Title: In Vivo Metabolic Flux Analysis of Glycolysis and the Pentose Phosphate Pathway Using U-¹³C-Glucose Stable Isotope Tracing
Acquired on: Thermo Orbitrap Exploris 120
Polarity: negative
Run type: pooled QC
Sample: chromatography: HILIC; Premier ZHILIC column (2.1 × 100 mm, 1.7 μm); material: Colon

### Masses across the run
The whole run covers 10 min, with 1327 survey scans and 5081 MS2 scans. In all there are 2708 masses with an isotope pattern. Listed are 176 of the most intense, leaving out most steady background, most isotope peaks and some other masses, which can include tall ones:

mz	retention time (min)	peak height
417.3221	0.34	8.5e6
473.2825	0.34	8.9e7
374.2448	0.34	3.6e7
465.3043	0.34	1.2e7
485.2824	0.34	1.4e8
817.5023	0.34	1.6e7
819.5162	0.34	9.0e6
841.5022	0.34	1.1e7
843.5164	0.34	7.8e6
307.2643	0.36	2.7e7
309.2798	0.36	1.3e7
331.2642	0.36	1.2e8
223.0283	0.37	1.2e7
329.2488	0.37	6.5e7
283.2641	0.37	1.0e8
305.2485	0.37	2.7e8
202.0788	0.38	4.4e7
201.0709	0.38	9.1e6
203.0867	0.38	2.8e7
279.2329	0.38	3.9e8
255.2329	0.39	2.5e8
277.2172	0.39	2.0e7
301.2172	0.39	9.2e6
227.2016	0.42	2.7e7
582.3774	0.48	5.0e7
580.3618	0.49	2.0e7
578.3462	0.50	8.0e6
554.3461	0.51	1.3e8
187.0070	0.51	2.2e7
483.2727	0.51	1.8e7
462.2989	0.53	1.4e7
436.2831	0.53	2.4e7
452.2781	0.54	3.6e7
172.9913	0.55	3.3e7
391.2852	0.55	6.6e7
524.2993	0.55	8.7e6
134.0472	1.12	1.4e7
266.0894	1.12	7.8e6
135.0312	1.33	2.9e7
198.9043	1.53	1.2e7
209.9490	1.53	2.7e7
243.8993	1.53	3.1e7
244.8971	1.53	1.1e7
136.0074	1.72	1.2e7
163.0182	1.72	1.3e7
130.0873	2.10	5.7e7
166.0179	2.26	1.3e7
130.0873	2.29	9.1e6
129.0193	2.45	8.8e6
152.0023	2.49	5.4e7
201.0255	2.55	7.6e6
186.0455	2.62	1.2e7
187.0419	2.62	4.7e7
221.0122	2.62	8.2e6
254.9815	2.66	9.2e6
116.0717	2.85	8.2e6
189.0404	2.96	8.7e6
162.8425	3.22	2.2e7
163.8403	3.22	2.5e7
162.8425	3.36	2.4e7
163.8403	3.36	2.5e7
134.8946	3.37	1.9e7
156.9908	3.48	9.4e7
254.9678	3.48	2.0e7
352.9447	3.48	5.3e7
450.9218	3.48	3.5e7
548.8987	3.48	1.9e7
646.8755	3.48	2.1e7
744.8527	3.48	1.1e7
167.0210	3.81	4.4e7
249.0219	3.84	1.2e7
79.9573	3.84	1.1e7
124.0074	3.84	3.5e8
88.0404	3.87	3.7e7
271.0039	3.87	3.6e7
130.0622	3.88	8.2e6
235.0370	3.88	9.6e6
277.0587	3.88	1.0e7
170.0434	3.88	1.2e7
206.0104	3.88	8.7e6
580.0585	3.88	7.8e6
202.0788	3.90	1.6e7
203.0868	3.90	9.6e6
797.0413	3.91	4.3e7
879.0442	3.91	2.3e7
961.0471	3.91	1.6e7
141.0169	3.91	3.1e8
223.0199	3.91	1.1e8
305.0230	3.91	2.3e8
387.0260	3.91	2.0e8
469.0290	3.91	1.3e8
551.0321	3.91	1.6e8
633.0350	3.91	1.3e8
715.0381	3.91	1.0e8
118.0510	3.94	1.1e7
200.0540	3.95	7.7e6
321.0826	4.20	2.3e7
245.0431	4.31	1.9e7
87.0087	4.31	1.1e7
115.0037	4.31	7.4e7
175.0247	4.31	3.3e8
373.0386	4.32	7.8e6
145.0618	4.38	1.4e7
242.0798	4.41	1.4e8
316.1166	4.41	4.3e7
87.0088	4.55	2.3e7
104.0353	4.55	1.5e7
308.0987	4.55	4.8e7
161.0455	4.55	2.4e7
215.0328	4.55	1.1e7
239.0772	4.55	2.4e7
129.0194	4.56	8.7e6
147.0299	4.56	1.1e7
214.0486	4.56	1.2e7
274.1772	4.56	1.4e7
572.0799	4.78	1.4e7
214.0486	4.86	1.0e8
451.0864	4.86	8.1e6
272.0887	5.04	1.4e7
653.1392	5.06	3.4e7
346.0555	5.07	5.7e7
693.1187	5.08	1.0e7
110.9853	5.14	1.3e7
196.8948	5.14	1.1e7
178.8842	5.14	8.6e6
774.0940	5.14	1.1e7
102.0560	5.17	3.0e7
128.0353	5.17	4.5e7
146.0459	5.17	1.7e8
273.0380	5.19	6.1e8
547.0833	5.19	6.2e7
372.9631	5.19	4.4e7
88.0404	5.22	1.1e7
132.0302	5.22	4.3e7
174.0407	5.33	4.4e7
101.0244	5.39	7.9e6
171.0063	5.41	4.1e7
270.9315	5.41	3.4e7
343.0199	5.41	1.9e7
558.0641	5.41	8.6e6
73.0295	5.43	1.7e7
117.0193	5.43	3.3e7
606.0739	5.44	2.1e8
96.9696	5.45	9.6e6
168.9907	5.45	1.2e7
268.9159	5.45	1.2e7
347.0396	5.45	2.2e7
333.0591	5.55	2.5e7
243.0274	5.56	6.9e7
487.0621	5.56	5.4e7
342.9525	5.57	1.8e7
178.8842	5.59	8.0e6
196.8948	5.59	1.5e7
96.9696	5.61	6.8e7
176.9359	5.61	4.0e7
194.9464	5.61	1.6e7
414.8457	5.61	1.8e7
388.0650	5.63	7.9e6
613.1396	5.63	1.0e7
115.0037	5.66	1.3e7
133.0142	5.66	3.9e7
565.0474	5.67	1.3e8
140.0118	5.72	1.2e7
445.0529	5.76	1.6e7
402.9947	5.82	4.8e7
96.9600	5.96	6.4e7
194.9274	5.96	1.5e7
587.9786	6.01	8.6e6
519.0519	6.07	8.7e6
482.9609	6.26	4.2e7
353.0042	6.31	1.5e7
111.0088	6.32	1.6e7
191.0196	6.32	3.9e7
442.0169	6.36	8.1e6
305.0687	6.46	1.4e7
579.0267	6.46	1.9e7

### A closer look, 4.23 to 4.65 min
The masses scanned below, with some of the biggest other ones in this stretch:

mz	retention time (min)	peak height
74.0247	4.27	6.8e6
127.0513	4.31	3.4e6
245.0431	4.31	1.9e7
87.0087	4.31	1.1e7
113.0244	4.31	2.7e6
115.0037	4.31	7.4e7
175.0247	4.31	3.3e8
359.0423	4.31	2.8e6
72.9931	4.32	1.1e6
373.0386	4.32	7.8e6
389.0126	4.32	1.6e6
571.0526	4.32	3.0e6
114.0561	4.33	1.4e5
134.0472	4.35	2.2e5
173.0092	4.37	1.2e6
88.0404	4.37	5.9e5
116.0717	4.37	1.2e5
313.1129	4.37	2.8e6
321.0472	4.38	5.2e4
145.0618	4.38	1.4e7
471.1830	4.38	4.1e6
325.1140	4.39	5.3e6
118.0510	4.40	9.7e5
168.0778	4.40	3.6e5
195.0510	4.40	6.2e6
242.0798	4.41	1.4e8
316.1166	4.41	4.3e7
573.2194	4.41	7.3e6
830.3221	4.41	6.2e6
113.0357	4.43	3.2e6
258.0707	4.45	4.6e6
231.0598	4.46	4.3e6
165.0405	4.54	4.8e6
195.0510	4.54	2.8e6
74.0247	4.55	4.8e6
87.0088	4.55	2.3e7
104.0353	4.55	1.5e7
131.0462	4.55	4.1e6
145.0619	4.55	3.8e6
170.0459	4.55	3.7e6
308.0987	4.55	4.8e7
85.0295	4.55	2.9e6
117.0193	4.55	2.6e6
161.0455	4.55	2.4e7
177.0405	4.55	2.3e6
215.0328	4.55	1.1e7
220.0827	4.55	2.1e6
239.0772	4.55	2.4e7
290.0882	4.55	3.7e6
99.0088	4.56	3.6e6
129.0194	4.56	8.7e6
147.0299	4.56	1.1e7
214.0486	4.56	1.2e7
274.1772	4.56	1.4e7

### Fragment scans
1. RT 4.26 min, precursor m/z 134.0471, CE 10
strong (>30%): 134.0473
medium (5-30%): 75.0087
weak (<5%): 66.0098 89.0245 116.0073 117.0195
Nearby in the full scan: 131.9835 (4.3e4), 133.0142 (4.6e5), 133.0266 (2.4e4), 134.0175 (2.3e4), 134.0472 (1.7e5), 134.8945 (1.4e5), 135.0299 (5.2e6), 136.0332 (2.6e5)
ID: Ion formula C5H4N5-; adduct and structure open.

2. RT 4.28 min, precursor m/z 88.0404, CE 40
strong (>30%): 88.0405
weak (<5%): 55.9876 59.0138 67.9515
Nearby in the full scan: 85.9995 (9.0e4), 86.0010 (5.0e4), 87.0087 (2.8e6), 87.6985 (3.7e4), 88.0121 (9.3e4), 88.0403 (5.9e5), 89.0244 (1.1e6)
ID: C3H6NO2-; most likely C3H7NO2 as [M-H]-. No structure assigned.

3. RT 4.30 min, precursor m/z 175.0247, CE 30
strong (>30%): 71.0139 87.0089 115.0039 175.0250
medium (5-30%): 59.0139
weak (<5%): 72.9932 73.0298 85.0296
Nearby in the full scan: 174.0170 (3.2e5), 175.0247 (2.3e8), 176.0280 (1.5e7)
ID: Level 2: Ascorbic acid | C6H8O6 | [M-H]- | C1(O)=C(O)C(=O)OC1C(O)CO Ambiguous: OCC(O)c1oc(O)c(O)c1O fits too.
Annotated peaks:
175.0250: C6H7O6- precursor
115.0039: C4H3O4- (C2H4O2 lost)
87.0089: C3H3O3- (C3H4O3 lost)
85.0296: C4H5O2- (C2H2O4 lost)
73.0298: C3H5O2-
72.9932: C2HO3-
71.0139: C3H3O2-
59.0139: C2H3O2-

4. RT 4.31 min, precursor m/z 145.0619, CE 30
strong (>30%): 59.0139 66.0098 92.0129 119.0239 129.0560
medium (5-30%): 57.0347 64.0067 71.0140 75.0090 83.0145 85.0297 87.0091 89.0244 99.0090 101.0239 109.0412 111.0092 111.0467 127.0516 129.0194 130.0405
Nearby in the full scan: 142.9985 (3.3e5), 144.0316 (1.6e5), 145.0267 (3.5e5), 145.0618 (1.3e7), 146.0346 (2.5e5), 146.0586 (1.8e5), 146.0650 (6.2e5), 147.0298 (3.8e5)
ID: Ion formula C5H9N2O3-; adduct and structure open.

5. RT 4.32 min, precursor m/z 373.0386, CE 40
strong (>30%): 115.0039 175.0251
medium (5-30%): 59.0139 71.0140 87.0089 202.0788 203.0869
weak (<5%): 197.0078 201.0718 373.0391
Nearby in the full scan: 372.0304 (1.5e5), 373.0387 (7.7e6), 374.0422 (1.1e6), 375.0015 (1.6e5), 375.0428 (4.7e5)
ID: Elutes with scan 3, and the two masses fit one molecule, C6H8O6, as [M-H]- there and [2M+Na-2H]- here. That would make the ion C12H14NaO12-.
Annotated peaks:
373.0391: C12H14NaO12- precursor
175.0251: C6H7O6-
115.0039: C4H3O4-
87.0089: C3H3O3-
71.0140: C3H3O2-
59.0139: C2H3O2-

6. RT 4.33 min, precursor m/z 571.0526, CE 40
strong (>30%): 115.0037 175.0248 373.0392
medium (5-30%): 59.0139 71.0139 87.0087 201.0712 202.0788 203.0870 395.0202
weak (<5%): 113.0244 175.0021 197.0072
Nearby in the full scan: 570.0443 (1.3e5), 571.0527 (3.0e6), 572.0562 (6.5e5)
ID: Neutral losses: C6H8O6 to 395.0202. Low-mass fragments fit 115.0037 C4H3O4-, 87.0087 C3H3O3-, 71.0139 C3H3O2-, 59.0139 C2H3O2-.

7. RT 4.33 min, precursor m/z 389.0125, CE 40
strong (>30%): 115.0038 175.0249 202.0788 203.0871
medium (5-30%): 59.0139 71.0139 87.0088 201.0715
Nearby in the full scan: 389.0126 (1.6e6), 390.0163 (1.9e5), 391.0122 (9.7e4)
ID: Low-mass fragments fit 115.0038 C4H3O4-, 87.0088 C3H3O3-, 71.0139 C3H3O2-, 59.0139 C2H3O2-.

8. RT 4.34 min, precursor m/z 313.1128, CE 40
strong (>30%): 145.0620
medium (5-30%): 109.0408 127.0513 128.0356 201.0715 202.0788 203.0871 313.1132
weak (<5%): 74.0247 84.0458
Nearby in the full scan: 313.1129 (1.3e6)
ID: Low-mass fragments fit 145.0620 C5H9N2O3-, 128.0356 C5H6NO3-, 127.0513 C5H7N2O2-, 109.0408 C5H5N2O-.

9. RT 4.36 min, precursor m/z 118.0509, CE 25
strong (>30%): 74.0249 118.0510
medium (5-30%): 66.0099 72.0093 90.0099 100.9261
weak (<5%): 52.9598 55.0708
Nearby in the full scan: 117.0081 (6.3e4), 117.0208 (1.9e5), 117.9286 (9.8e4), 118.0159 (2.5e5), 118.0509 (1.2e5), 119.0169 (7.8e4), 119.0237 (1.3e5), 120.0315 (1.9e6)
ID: C4H8NO3-; most likely C4H9NO3 as [M-H]-. No structure assigned. This scan alone may not settle the call. The spectrum may be mixed.
Candidates for C4H9NO3 [M-H]-, with the chance of each:
threonine, CC(O)C(N)C(=O)O: 0.14
O-methylserine, COCC(N)C(=O)O: 0.04
2,3-dihydroxybutanamide, CC(O)C(O)C(N)=O: 0.03
none of these: 0.79
Annotated peaks:
118.0510: C4H8NO3- precursor
74.0249: C2H4NO2- (C2H4O lost)
72.0093: C2H2NO2- (C2H6O lost)

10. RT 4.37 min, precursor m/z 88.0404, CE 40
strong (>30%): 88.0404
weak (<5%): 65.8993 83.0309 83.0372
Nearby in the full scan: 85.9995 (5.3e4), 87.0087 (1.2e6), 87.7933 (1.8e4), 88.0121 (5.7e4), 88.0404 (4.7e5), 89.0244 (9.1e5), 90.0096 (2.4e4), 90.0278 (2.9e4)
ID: Ion formula probably C3H6NO2-.

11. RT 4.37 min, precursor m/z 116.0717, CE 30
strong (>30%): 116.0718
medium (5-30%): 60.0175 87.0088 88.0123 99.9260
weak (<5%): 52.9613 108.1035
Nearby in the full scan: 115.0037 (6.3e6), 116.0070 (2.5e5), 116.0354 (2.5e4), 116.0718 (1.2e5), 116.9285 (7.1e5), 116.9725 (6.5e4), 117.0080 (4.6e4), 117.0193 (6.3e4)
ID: Ion formula probably C5H10NO2-. The spectrum may be mixed.

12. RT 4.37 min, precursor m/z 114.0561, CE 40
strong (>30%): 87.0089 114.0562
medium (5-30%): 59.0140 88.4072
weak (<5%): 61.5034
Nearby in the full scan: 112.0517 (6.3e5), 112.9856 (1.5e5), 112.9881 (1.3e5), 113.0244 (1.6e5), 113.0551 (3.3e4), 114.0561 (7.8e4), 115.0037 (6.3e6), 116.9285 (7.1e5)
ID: Ion formula C5H8NO2-; adduct and structure open. This scan alone may not settle the call.

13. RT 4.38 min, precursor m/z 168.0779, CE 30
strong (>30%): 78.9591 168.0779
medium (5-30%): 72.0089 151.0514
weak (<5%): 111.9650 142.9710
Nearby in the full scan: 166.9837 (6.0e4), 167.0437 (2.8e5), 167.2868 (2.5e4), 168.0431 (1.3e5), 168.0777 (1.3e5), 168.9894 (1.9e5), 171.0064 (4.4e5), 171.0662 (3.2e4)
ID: Ion formula C7H10N3O2-; adduct and structure open. This scan alone may not settle the call. Some main peaks are unassigned, so the spectrum may be mixed. The spectrum may be mixed.

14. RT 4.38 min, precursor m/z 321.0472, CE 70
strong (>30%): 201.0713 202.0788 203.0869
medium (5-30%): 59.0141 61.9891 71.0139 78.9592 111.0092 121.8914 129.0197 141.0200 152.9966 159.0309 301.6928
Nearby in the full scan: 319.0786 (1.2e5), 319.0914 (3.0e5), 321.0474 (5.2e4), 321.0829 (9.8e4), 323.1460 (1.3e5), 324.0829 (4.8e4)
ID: Low-mass fragments fit 129.0197 C5H5O4-, 111.0092 C5H3O3-, 71.0139 C3H3O2-, 59.0141 C2H3O2-. The spectrum may be mixed.

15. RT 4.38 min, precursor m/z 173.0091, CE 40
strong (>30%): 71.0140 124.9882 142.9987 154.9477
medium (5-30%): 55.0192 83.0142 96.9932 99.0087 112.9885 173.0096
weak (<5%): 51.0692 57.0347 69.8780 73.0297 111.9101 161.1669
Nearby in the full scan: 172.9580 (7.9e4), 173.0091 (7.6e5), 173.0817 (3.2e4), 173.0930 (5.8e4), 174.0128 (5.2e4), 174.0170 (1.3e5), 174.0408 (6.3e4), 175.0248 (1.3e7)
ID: Ion formula C6H5O6-; adduct and structure open. Likely class: Lactones.
Annotated peaks:
173.0096: C6H5O6- precursor
142.9987: C5H3O5- (CH2O lost)
112.9885: C4HO4- (C2H4O2 lost)
99.0087: C4H3O3- (C2H2O3 lost)
96.9932: C4HO3- (C2H4O3 lost)
83.0142: C4H3O2- (C2H2O4 lost)
71.0140: C3H3O2-
55.0192: C3H3O-

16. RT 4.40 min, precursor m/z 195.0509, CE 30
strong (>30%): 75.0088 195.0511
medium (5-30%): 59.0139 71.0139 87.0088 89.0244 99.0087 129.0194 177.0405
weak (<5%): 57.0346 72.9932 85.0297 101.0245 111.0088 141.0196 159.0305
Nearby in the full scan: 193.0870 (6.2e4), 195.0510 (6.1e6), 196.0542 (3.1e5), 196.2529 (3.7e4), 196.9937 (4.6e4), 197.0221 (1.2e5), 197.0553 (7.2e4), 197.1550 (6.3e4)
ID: Formula C6H12O7, ion [M-H]-. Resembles Gluconic acid (C(O)(C(O)CO)C(O)C(O)C(=O)O) but not peak for peak; possibly an isomer. Class: Organic oxygen compounds / Organooxygen compounds.
Annotated peaks:
195.0511: C6H11O7- precursor
177.0405: C6H9O6- (H2O lost)
159.0305: C6H7O5- (2 H2O lost)
129.0194: C5H5O4-
99.0087: C4H3O3-
89.0244: C3H5O3-
87.0088: C3H3O3-
85.0297: C4H5O2-
75.0088: C2H3O3-
72.9932: C2HO3-
71.0139: C3H3O2-
59.0139: C2H3O2-
57.0346: C3H5O-

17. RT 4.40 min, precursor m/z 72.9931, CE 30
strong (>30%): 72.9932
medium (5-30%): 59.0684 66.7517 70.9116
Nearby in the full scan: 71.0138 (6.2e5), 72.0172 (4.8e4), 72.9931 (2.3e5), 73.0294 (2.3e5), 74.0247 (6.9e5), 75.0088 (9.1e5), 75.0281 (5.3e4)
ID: Ion formula C2HO3-; adduct and structure open. This ion alone may not settle the call.

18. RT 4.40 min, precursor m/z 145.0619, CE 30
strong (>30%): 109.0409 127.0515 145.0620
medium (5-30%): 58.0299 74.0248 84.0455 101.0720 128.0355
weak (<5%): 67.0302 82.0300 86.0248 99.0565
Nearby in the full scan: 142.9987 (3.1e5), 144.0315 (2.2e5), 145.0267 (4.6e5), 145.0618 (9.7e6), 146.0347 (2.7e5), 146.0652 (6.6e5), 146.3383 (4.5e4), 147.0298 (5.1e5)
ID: Level 2: Glutamine | C5H10N2O3 | [M-H]- | NC(=O)CCC(N)C(=O)O The spectrum does not separate it from Ala-gly (CC(N)C(=O)NCC(=O)O).
Annotated peaks:
145.0620: C5H9N2O3- precursor
128.0355: C5H6NO3- (NH3 lost)
127.0515: C5H7N2O2- (H2O lost)
109.0409: C5H5N2O- (2 H2O lost)
101.0720: C4H9N2O- (CO2 lost)
84.0455: C4H6NO- (CH3NO2 lost)
74.0248: C2H4NO2- (C3H5NO lost)

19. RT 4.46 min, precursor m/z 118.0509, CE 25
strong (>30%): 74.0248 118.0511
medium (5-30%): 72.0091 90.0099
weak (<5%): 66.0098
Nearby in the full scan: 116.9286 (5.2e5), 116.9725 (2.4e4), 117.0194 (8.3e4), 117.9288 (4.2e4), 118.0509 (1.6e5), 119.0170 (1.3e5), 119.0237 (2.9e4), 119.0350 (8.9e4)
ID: [M-H]- of C4H9NO3, probably threonine, CC(O)C(N)C(=O)O.
Candidates for C4H9NO3 [M-H]-, with the chance of each:
threonine, CC(O)C(N)C(=O)O: 0.79
1-amino-1,3-dihydroxybutan-2-one, CC(O)C(=O)C(N)O: 0.04
none of these: 0.17
Annotated peaks:
118.0511: C4H8NO3- precursor
74.0248: C2H4NO2- glycinate
72.0091: C2H2NO2- (C2H6O lost)

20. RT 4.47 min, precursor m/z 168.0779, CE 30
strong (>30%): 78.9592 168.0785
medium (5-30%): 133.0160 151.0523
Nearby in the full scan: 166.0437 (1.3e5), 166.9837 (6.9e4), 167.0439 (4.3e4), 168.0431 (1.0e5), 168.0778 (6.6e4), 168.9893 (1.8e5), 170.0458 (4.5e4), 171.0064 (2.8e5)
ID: Ion formula C7H10N3O2-; adduct and structure open. This scan alone may not settle the call. The spectrum may be mixed.

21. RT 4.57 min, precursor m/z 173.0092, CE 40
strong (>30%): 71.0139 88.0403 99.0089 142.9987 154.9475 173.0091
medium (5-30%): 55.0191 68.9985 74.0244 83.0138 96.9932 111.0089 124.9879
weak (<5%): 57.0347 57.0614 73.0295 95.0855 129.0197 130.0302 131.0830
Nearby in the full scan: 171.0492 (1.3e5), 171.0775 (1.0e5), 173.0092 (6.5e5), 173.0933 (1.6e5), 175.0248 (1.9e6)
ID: C6H5O6-; most likely C6H6O6 as [M-H]-. No structure assigned.
Candidates for C6H6O6 [M-H]-, with the chance of each:
Dehydroascorbic acid, O=C1OC(C(O)CO)C(=O)C1=O: 0.42
4,5,5-trihydroxycyclohexane-1,2,3-trione, O=C1CC(O)(O)C(O)C(=O)C1=O: 0.03
none of these: 0.55
Annotated peaks:
173.0091: C6H5O6- precursor
142.9987: C5H3O5- (CH2O lost)
129.0197: C5H5O4- (CO2 lost)
111.0089: C5H3O3- (CH2O3 lost)
99.0089: C4H3O3- (C2H2O3 lost)
96.9932: C4HO3- (C2H4O3 lost)
83.0138: C4H3O2- (C2H2O4 lost)
73.0295: C3H5O2- (C3O4 lost)
71.0139: C3H3O2-
68.9985: C3HO2-
57.0347: C3H5O-
55.0191: C3H3O-

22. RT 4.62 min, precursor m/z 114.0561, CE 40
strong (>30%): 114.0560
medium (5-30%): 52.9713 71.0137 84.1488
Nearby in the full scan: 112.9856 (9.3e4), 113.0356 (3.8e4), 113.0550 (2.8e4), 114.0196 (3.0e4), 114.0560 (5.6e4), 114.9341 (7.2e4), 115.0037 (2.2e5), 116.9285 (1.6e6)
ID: Ion formula C5H8NO2-; adduct and structure open. This scan alone may not settle the call.

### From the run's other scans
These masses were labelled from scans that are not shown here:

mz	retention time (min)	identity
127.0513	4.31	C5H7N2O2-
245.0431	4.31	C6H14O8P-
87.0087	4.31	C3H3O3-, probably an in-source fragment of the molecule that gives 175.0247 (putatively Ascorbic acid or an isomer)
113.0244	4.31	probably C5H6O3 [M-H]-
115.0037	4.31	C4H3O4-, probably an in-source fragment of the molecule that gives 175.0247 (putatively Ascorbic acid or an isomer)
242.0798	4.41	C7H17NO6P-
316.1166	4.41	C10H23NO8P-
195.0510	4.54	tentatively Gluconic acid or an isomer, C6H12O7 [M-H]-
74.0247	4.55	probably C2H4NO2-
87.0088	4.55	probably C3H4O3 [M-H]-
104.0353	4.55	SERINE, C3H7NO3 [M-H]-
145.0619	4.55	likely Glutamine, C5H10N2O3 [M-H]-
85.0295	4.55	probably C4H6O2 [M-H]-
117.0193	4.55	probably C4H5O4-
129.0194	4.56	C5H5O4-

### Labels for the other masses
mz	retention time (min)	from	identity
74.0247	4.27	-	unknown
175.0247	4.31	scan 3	putatively Ascorbic acid or an isomer, C6H8O6 [M-H]-
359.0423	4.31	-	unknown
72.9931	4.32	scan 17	probably C2HO3-
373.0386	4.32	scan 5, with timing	probably [2M+Na-2H]- of the molecule that gives 175.0247 (putatively Ascorbic acid or an isomer)
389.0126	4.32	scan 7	unknown
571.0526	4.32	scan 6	unknown
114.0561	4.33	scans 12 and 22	probably C5H8NO2-
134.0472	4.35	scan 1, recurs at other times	probably C5H4N5- (perhaps background, or a peak's tail)
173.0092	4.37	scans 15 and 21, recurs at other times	probably C6H6O6 [M-H]- (perhaps background, or a peak's tail)
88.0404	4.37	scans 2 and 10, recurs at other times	probably C3H7NO2 [M-H]- (perhaps background, or a peak's tail)
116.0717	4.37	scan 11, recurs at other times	tentatively C5H10NO2- (the spectrum may be mixed) (perhaps background, or a peak's tail)
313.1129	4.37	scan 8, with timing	probably [2M+Na-2H]- of the molecule that gives 145.0618 (putatively Glutamine or an isomer)
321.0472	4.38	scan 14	unknown
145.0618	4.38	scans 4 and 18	putatively Glutamine or an isomer, C5H10N2O3 [M-H]-
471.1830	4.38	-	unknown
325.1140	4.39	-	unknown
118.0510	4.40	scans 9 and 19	likely threonine, C4H9NO3 [M-H]-
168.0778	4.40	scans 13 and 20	probably C7H10N3O2- (the spectrum may be mixed)
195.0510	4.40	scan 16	tentatively Gluconic acid or an isomer, C6H12O7 [M-H]-
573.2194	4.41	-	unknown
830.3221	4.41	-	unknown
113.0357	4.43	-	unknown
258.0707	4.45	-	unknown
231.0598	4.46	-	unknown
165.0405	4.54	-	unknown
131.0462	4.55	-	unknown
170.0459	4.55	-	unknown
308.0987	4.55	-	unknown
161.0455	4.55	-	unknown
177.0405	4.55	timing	probably [M-H-H2O]- of the molecule that gives 195.0510 (tentatively Gluconic acid or an isomer)
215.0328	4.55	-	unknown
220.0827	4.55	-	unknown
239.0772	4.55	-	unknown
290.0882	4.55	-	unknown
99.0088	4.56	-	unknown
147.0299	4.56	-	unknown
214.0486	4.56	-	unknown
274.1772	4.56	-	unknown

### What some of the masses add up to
- At 4.31 min, 4 masses probably come from one molecule, putatively Ascorbic acid or an isomer (C6H8O6): 175.0247 [M-H]-, 373.0386 [2M+Na-2H]-, 87.0087 fragment and 115.0037 fragment.
- At 4.38 min, 2 masses probably come from one molecule, putatively Glutamine or an isomer (C5H10N2O3): 145.0618 [M-H]- and 313.1129 [2M+Na-2H]-.
- At 4.54 min, 2 masses probably come from one molecule, tentatively Gluconic acid or an isomer (C6H12O7): 195.0510 [M-H]- and 177.0405 [M-H-H2O]-.